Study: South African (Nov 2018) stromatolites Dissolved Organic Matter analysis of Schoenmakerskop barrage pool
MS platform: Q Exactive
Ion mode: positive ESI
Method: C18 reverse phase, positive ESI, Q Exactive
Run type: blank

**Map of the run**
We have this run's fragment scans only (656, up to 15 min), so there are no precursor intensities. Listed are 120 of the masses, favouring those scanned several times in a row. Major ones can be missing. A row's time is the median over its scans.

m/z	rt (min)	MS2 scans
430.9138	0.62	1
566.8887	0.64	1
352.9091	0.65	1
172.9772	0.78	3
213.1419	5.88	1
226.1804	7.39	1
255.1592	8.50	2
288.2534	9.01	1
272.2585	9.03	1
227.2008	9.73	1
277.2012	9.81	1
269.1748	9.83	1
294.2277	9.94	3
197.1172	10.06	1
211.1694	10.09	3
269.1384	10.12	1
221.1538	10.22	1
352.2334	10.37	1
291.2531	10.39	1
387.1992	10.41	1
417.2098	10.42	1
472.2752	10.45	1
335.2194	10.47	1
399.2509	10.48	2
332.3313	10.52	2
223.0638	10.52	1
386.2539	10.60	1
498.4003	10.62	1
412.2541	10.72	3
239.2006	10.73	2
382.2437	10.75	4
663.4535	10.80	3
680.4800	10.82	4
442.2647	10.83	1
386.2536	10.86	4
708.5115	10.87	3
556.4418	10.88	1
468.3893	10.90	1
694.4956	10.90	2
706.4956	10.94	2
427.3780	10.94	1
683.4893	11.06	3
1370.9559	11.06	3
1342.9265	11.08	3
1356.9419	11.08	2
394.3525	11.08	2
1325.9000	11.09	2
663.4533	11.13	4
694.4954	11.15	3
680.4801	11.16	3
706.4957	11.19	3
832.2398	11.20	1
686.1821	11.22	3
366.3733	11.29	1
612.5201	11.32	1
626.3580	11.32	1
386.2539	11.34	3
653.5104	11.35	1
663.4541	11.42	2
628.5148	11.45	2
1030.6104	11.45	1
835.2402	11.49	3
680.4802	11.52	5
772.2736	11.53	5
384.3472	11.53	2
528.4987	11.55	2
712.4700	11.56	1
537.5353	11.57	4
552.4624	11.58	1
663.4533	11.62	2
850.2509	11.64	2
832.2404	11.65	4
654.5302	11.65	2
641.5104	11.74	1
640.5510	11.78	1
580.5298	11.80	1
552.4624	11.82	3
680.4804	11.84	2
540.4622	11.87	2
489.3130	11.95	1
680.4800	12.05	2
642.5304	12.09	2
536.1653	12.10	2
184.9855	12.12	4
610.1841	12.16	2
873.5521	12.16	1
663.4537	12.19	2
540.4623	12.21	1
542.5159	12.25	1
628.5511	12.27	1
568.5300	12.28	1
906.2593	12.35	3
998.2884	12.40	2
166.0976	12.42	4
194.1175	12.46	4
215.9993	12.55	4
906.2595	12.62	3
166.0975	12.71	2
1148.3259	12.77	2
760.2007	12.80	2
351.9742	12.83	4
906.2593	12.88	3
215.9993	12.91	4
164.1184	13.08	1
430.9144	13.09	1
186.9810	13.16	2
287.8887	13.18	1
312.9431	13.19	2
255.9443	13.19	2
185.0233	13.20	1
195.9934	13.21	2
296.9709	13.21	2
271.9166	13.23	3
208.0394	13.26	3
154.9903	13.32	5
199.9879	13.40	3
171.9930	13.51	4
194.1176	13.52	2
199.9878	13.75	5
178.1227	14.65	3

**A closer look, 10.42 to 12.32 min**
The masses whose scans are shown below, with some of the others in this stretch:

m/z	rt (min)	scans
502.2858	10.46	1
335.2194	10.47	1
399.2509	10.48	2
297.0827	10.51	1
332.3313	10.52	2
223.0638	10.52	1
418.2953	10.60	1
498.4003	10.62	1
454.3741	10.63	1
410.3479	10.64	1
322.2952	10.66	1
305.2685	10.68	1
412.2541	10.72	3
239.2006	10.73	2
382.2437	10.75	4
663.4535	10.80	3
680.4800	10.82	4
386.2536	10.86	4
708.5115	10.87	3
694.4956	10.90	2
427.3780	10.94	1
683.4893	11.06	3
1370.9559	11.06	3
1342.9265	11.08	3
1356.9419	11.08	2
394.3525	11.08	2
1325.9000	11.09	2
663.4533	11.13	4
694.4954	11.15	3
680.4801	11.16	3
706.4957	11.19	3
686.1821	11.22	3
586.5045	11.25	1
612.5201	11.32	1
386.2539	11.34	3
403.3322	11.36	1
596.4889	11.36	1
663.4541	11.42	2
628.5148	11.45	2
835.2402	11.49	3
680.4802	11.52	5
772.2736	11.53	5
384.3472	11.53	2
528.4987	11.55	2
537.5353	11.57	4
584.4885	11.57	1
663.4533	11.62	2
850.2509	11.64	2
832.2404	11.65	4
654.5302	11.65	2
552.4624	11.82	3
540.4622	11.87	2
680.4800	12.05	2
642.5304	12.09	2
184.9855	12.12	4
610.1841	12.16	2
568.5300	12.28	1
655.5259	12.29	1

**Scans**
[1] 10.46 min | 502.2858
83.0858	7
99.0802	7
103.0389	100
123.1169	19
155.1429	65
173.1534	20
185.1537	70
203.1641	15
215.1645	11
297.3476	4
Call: Likely formula C21H40O12 ([M+NH4]+, ion C21H44NO12+). Estimated probability 0.89.
Assigned peaks: 215.1645 = C12H23O3+ | 203.1641 = C11H23O3+ | 185.1537 = C11H21O2+ | 173.1534 = C10H21O2+ | 155.1429 = C10H19O+ | 123.1169 = C9H15+ | 103.0389 = C4H7O3+ | 99.0802 = C6H11O+ | 83.0858 = C6H11+

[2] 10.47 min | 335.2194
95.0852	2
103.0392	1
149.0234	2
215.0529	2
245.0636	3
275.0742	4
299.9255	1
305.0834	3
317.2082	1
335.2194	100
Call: Composition C18H32NaO4+; not identified further. This ion alone may not settle the call.

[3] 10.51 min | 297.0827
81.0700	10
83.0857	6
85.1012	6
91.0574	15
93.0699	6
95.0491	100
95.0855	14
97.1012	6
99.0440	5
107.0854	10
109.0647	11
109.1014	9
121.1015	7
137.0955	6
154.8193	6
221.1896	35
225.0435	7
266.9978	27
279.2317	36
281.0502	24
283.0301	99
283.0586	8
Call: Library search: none. No confident formula.

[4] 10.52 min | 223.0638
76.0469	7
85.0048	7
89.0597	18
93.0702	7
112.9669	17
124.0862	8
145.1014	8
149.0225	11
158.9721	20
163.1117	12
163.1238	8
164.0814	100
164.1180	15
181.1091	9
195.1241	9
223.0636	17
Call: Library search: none. No confident formula.

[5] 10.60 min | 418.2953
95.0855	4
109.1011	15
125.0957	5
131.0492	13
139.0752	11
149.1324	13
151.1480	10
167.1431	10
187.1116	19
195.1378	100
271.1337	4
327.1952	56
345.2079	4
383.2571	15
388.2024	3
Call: Likely formula C25H36O4 ([M+NH4]+, ion C25H40NO4+). Estimated probability 0.92.
Assigned peaks: 383.2571 = C25H35O3+ (loss of H2O + NH3) | 195.1378 = C12H19O2+ | 187.1116 = C13H15O+ | 167.1431 = C11H19O+ | 151.1480 = C11H19+ | 149.1324 = C11H17+ | 139.0752 = C8H11O2+ | 131.0492 = C9H7O+ | 125.0957 = C8H13O+ | 109.1011 = C8H13+

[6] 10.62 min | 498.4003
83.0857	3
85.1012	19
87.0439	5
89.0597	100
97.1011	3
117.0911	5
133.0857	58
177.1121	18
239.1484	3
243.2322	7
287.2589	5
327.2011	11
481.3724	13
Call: Tentatively CCCCCCCCCCCOCCOCCOCCOCCOCCOCCOCCO or a related isomer (C25H52O8, [M+NH4]+). Estimated probability 0.55. Class: Organooxygen compounds.
Assigned peaks: 481.3724 = C25H53O8+ (loss of NH3) | 327.2011 = C14H31O8+ | 243.2322 = C15H31O2+ | 177.1121 = C8H17O4+ | 133.0857 = C6H13O3+ | 117.0911 = C6H13O2+ | 89.0597 = C4H9O2+ | 87.0439 = C4H7O2+ | 85.1012 = C6H13+

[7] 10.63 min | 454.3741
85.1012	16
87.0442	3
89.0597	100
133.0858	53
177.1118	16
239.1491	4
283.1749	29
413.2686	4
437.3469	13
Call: Tentatively CCCCCCCCCCCOCCOCCOCCOCCOCCOCCO or a related isomer (C23H48O7, [M+NH4]+). Estimated probability 0.66. Class: Organooxygen compounds.
Assigned peaks: 437.3469 = C23H49O7+ (loss of NH3) | 283.1749 = C12H27O7+ | 239.1491 = C10H23O6+ | 177.1118 = C8H17O4+ | 133.0858 = C6H13O3+ | 89.0597 = C4H9O2+ | 85.1012 = C6H13+

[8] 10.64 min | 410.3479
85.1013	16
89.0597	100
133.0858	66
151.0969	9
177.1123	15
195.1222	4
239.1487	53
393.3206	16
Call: Tentatively 2-[2-[2-[2-(2-undecoxyethoxy)ethoxy]ethoxy]ethoxy]ethanol, CCCCCCCCCCCOCCOCCOCCOCCOCCO or a related isomer (C21H44O6, [M+NH4]+). Estimated probability 0.66. Class: Organooxygen compounds.
Assigned peaks: 393.3206 = C21H45O6+ (loss of NH3) | 239.1487 = C10H23O6+ | 195.1222 = C8H19O5+ | 151.0969 = C6H15O4+ | 85.1013 = C6H13+

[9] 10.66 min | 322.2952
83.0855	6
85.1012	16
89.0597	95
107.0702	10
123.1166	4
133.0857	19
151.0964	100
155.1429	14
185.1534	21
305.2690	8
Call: Tentatively 2-[2-(2-undecoxyethoxy)ethoxy]ethanol, CCCCCCCCCCCOCCOCCOCCO or a related isomer (C17H36O4, [M+NH4]+). Estimated probability 0.68. Class: Organooxygen compounds.
Assigned peaks: 305.2690 = C17H37O4+ (loss of NH3) | 155.1429 = C10H19O+ | 151.0964 = C6H15O4+ | 123.1166 = C9H15+ | 107.0702 = C4H11O3+ | 85.1012 = C6H13+ | 83.0855 = C6H11+

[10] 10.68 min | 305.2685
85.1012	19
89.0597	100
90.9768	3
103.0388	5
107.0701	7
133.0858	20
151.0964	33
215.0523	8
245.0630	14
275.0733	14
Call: Comes out with scan 9, and together they fit one molecule, C17H36O4, as [M+NH4]+ there and [M+H]+ here. Tentatively 2-[2-(2-undecoxyethoxy)ethoxy]ethanol, CCCCCCCCCCCOCCOCCOCCO or a related isomer (C17H36O4, [M+H]+). Estimated probability 0.69. Class: Organooxygen compounds.
Assigned peaks: 151.0964 = C6H15O4+ | 107.0701 = C4H11O3+ | 103.0388 = C4H7O3+ | 85.1012 = C6H13+

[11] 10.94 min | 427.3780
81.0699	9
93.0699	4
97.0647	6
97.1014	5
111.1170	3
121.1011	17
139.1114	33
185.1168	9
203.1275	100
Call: Likely formula C26H50O4 ([M+H]+, ion C26H51O4+). Estimated probability 0.99. Class: Fatty Acyls.
Chance of each structure for C26H50O4 [M+H]+: bis (2ethylhexyl) sebacate, CCCCC(CC)COC(=O)CCCCCCCCC(=O)OCC(CC)CCCC 0.23 | Dioctyl sebacate, CCCCCCCCOC(=O)CCCCCCCCC(=O)OCCCCCCCC 0.09 | 10-O-(2-ethylhexyl) 1-O-octyl decanedioate, CCCCCCCCOC(=O)CCCCCCCCC(=O)OCC(CC)CCCC 0.05 | bis(6-methylheptyl) decanedioate, CC(C)CCCCCOC(=O)CCCCCCCCC(=O)OCCCCCC(C)C 0.04 | none of these 0.59
Assigned peaks: 203.1275 = C10H19O4+ | 185.1168 = C10H17O3+ | 139.1114 = C9H15O+ | 121.1011 = C9H13+ | 97.1014 = C7H13+ | 97.0647 = C6H9O+ | 81.0699 = C6H9+

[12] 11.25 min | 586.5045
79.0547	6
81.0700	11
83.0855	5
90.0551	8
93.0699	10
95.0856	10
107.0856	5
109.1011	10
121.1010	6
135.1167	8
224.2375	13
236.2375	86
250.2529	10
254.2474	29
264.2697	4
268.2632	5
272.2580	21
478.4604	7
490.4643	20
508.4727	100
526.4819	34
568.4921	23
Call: Likely formula C34H67NO6 ([M+H]+, ion C34H68NO6+). Estimated probability 0.86.
Assigned peaks: 568.4921 = C34H66NO5+ (loss of H2O) | 526.4819 = C32H64NO4+ (loss of C2H4O2) | 508.4727 = C32H62NO3+ (loss of C2H6O3) | 478.4604 = C31H60NO2+ | 272.2580 = C16H34NO2+ | 268.2632 = C17H34NO+ | 264.2697 = C18H34N+ | 254.2474 = C16H32NO+ | 250.2529 = C17H32N+ | 236.2375 = C16H30N+ | 224.2375 = C15H30N+ | 135.1167 = C10H15+ | 121.1010 = C9H13+ | 109.1011 = C8H13+ | 107.0856 = C8H11+ | 95.0856 = C7H11+ | 93.0699 = C7H9+ | 90.0551 = C3H8NO2+ | 83.0855 = C6H11+ | 81.0700 = C6H9+ | 79.0547 = C6H7+

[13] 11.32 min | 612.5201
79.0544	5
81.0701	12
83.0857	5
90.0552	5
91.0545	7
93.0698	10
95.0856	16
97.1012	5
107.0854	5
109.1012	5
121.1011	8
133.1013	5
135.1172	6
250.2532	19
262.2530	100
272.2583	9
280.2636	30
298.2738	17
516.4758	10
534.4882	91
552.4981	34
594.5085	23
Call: Likely formula C36H69NO6 ([M+H]+, ion C36H70NO6+). Estimated probability 0.87.
Assigned peaks: 594.5085 = C36H68NO5+ (loss of H2O) | 552.4981 = C34H66NO4+ (loss of C2H4O2) | 534.4882 = C34H64NO3+ (loss of C2H6O3) | 516.4758 = C34H62NO2+ | 298.2738 = C18H36NO2+ | 280.2636 = C18H34NO+ | 272.2583 = C16H34NO2+ | 262.2530 = C18H32N+ | 250.2532 = C17H32N+ | 135.1172 = C10H15+ | 133.1013 = C10H13+ | 121.1011 = C9H13+ | 109.1012 = C8H13+ | 107.0854 = C8H11+ | 97.1012 = C7H13+ | 95.0856 = C7H11+ | 93.0698 = C7H9+ | 91.0545 = C7H7+ | 90.0552 = C3H8NO2+ | 83.0857 = C6H11+ | 81.0701 = C6H9+ | 79.0544 = C6H7+

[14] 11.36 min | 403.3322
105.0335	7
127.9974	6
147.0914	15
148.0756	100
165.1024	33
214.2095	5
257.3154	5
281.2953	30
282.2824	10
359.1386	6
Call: Likely formula C25H42N2O2 ([M+H]+, ion C25H43N2O2+). Estimated probability 0.99. Class: Benzene and substituted derivatives.
Assigned peaks: 281.2953 = C18H37N2+ | 165.1024 = C9H13N2O+ | 148.0756 = C9H10NO+ | 147.0914 = C9H11N2+ | 105.0335 = C7H5O+

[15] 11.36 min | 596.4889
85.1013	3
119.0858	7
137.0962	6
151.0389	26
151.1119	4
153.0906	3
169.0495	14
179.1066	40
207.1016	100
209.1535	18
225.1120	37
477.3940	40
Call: Likely formula C35H62O6 ([M+NH4]+, ion C35H66NO6+). Estimated probability 0.94.
Assigned peaks: 477.3940 = C30H53O4+ | 225.1120 = C12H17O4+ | 209.1535 = C13H21O2+ | 207.1016 = C12H15O3+ | 179.1066 = C11H15O2+ | 169.0495 = C8H9O4+ | 151.0389 = C8H7O3+ | 137.0962 = C9H13O+ | 119.0858 = C9H11+

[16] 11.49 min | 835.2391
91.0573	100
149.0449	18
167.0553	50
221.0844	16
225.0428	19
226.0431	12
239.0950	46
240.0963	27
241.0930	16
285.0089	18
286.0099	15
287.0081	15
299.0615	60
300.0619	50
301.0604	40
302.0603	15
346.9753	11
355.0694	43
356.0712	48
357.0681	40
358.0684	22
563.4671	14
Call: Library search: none. No confident formula.

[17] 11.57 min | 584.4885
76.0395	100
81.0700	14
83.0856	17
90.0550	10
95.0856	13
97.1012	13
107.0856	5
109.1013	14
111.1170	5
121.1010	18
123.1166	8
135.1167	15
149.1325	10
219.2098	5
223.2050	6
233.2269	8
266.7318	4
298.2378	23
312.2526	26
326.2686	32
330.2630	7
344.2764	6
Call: Likely formula C34H65NO6 ([M+H]+, ion C34H66NO6+). Estimated probability 0.95. Class: Carboxylic acids and derivatives.
Assigned peaks: 330.2630 = C18H36NO4+ | 326.2686 = C19H36NO3+ | 312.2526 = C18H34NO3+ | 298.2378 = C17H32NO3+ | 233.2269 = C17H29+ | 223.2050 = C15H27O+ | 219.2098 = C16H27+ | 149.1325 = C11H17+ | 135.1167 = C10H15+ | 123.1166 = C9H15+ | 121.1010 = C9H13+ | 111.1170 = C8H15+ | 109.1013 = C8H13+ | 107.0856 = C8H11+ | 97.1012 = C7H13+ | 95.0856 = C7H11+ | 90.0550 = C3H8NO2+ | 83.0856 = C6H11+ | 81.0700 = C6H9+ | 76.0395 = C2H6NO2+

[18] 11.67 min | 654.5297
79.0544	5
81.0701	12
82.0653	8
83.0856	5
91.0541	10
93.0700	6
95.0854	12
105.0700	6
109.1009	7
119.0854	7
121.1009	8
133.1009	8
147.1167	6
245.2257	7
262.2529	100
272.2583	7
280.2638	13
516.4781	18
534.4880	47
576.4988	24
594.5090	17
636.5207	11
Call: Likely formula C38H71NO7 ([M+H]+, ion C38H72NO7+). Estimated probability 0.99.
Assigned peaks: 636.5207 = C38H70NO6+ (loss of H2O) | 594.5090 = C36H68NO5+ (loss of C2H4O2) | 576.4988 = C36H66NO4+ (loss of C2H6O3) | 534.4880 = C34H64NO3+ | 516.4781 = C34H62NO2+ | 280.2638 = C18H34NO+ | 272.2583 = C16H34NO2+ | 262.2529 = C18H32N+ | 245.2257 = C18H29+ | 147.1167 = C11H15+ | 133.1009 = C10H13+ | 121.1009 = C9H13+ | 119.0854 = C9H11+ | 109.1009 = C8H13+ | 105.0700 = C8H9+ | 95.0854 = C7H11+ | 93.0700 = C7H9+ | 91.0541 = C7H7+ | 83.0856 = C6H11+ | 82.0653 = C5H8N+ | 81.0701 = C6H9+ | 79.0544 = C6H7+

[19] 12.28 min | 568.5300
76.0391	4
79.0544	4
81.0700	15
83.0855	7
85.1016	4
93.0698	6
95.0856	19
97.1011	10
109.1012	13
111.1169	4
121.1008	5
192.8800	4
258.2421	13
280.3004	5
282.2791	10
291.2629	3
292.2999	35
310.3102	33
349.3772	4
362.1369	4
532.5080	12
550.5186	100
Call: Likely formula C35H69NO4 ([M+H]+, ion C35H70NO4+). Estimated probability 0.96.
Assigned peaks: 550.5186 = C35H68NO3+ (loss of H2O) | 532.5080 = C35H66NO2+ (loss of 2 H2O) | 310.3102 = C20H40NO+ | 292.2999 = C20H38N+ | 282.2791 = C18H36NO+ | 280.3004 = C19H38N+ | 258.2421 = C15H32NO2+ | 121.1008 = C9H13+ | 109.1012 = C8H13+ | 97.1011 = C7H13+ | 95.0856 = C7H11+ | 93.0698 = C7H9+ | 83.0855 = C6H11+ | 81.0700 = C6H9+ | 79.0544 = C6H7+

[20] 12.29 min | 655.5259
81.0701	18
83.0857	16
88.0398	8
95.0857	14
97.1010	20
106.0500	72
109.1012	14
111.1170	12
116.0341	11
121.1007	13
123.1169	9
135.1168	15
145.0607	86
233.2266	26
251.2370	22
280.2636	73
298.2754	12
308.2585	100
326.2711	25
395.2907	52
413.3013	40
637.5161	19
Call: Likely formula C37H70N2O7 ([M+H]+, ion C37H71N2O7+). Estimated probability 0.98.
Assigned peaks: 637.5161 = C37H69N2O6+ (loss of H2O) | 413.3013 = C22H41N2O5+ | 395.2907 = C22H39N2O4+ | 326.2711 = C22H34N2+• | 308.2585 = C19H34NO2+ | 298.2754 = C18H36NO2+ | 280.2636 = C18H34NO+ | 251.2370 = C17H31O+ | 233.2266 = C17H29+ | 145.0607 = C5H9N2O3+ | 135.1168 = C10H15+ | 123.1169 = C9H15+ | 121.1007 = C9H13+ | 116.0341 = C4H6NO3+ | 111.1170 = C8H15+ | 109.1012 = C8H13+ | 106.0500 = C3H8NO3+ | 97.1010 = C7H13+ | 95.0857 = C7H11+ | 88.0398 = C3H6NO2+ | 83.0857 = C6H11+ | 81.0701 = C6H9+

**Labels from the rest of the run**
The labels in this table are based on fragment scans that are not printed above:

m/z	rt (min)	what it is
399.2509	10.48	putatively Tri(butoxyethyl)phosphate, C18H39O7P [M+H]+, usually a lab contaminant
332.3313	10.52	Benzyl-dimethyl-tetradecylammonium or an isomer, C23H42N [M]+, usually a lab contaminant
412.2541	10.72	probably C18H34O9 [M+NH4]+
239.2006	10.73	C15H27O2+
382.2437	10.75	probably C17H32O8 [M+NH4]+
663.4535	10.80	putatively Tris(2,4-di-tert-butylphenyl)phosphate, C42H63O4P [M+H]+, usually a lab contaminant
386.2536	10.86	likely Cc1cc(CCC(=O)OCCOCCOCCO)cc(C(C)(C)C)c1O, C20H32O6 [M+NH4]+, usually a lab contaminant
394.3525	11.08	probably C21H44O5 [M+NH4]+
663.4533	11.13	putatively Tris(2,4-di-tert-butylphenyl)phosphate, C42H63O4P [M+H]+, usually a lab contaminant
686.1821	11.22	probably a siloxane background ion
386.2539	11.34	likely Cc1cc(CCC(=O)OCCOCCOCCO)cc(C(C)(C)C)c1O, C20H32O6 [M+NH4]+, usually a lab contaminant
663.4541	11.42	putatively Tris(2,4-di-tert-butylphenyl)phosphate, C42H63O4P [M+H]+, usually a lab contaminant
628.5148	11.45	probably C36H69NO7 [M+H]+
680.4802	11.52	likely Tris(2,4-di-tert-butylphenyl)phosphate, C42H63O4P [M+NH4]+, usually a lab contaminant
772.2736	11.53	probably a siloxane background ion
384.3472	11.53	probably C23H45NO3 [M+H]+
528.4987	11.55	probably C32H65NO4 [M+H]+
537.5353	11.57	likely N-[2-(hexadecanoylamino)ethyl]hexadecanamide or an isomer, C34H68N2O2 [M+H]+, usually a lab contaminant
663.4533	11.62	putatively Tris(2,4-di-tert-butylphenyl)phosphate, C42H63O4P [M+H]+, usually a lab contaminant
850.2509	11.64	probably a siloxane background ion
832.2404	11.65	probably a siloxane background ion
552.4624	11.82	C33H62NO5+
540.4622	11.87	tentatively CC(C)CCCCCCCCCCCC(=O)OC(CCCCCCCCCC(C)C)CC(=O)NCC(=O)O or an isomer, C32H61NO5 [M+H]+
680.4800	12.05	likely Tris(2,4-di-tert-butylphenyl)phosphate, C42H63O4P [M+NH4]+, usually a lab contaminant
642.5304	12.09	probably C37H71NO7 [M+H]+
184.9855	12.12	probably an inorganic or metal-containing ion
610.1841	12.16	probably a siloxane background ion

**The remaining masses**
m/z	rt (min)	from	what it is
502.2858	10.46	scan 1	probably C21H40O12 [M+NH4]+
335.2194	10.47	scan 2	probably C18H32NaO4+
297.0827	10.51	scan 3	no label
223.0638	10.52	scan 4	no label
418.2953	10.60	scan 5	probably C25H36O4 [M+NH4]+
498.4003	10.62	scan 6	tentatively CCCCCCCCCCCOCCOCCOCCOCCOCCOCCOCCO or an isomer, C25H52O8 [M+NH4]+, usually a lab contaminant
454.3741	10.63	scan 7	tentatively CCCCCCCCCCCOCCOCCOCCOCCOCCOCCO or an isomer, C23H48O7 [M+NH4]+, usually a lab contaminant
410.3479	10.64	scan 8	tentatively 2-[2-[2-[2-(2-undecoxyethoxy)ethoxy]ethoxy]ethoxy]ethanol or an isomer, C21H44O6 [M+NH4]+, usually a lab contaminant
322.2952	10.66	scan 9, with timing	probably [M+NH4]+ of the molecule that gives 305.2685 (tentatively 2-[2-(2-undecoxyethoxy)ethoxy]ethanol or an isomer), usually a lab contaminant
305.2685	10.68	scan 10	tentatively 2-[2-(2-undecoxyethoxy)ethoxy]ethanol or an isomer, C17H36O4 [M+H]+, usually a lab contaminant
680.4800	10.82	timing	probably [M+NH4]+ of the molecule that gives 663.4535 (putatively Tris(2,4-di-tert-butylphenyl)phosphate), usually a lab contaminant
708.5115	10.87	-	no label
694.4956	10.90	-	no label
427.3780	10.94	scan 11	probably C26H50O4 [M+H]+
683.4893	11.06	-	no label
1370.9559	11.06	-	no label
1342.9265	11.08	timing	probably [2M+NH4]+ of the molecule that gives 663.4533 (putatively Tris(2,4-di-tert-butylphenyl)phosphate), usually a lab contaminant
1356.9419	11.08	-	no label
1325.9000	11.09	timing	probably [2M+H]+ of the molecule that gives 663.4533 (putatively Tris(2,4-di-tert-butylphenyl)phosphate), usually a lab contaminant
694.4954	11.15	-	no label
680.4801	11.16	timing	probably [M+NH4]+ of the molecule that gives 663.4533 (putatively Tris(2,4-di-tert-butylphenyl)phosphate), usually a lab contaminant
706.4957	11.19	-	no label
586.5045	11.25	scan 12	probably C34H67NO6 [M+H]+
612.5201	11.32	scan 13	probably C36H69NO6 [M+H]+
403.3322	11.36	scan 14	probably C25H42N2O2 [M+H]+
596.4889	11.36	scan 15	probably C35H62O6 [M+NH4]+
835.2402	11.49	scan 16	no label
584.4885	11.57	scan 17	probably C34H65NO6 [M+H]+
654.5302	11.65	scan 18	probably C38H71NO7 [M+H]+
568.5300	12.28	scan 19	probably C35H69NO4 [M+H]+
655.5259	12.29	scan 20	probably C37H70N2O7 [M+H]+

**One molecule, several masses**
- At 10.68 min, 2 masses probably come from one molecule, tentatively 2-[2-(2-undecoxyethoxy)ethoxy]ethanol or an isomer (C17H36O4), usually a lab contaminant: 305.2685 [M+H]+ and 322.2952 [M+NH4]+.
- At 10.80 min, 2 masses probably come from one molecule, putatively Tris(2,4-di-tert-butylphenyl)phosphate (C42H63O4P), usually a lab contaminant: 663.4535 [M+H]+ and 680.4800 [M+NH4]+.
- At 11.13 min, 4 masses probably come from one molecule, putatively Tris(2,4-di-tert-butylphenyl)phosphate (C42H63O4P), usually a lab contaminant: 663.4533 [M+H]+, 680.4801 [M+NH4]+, 1325.9000 [2M+H]+ and 1342.9265 [2M+NH4]+.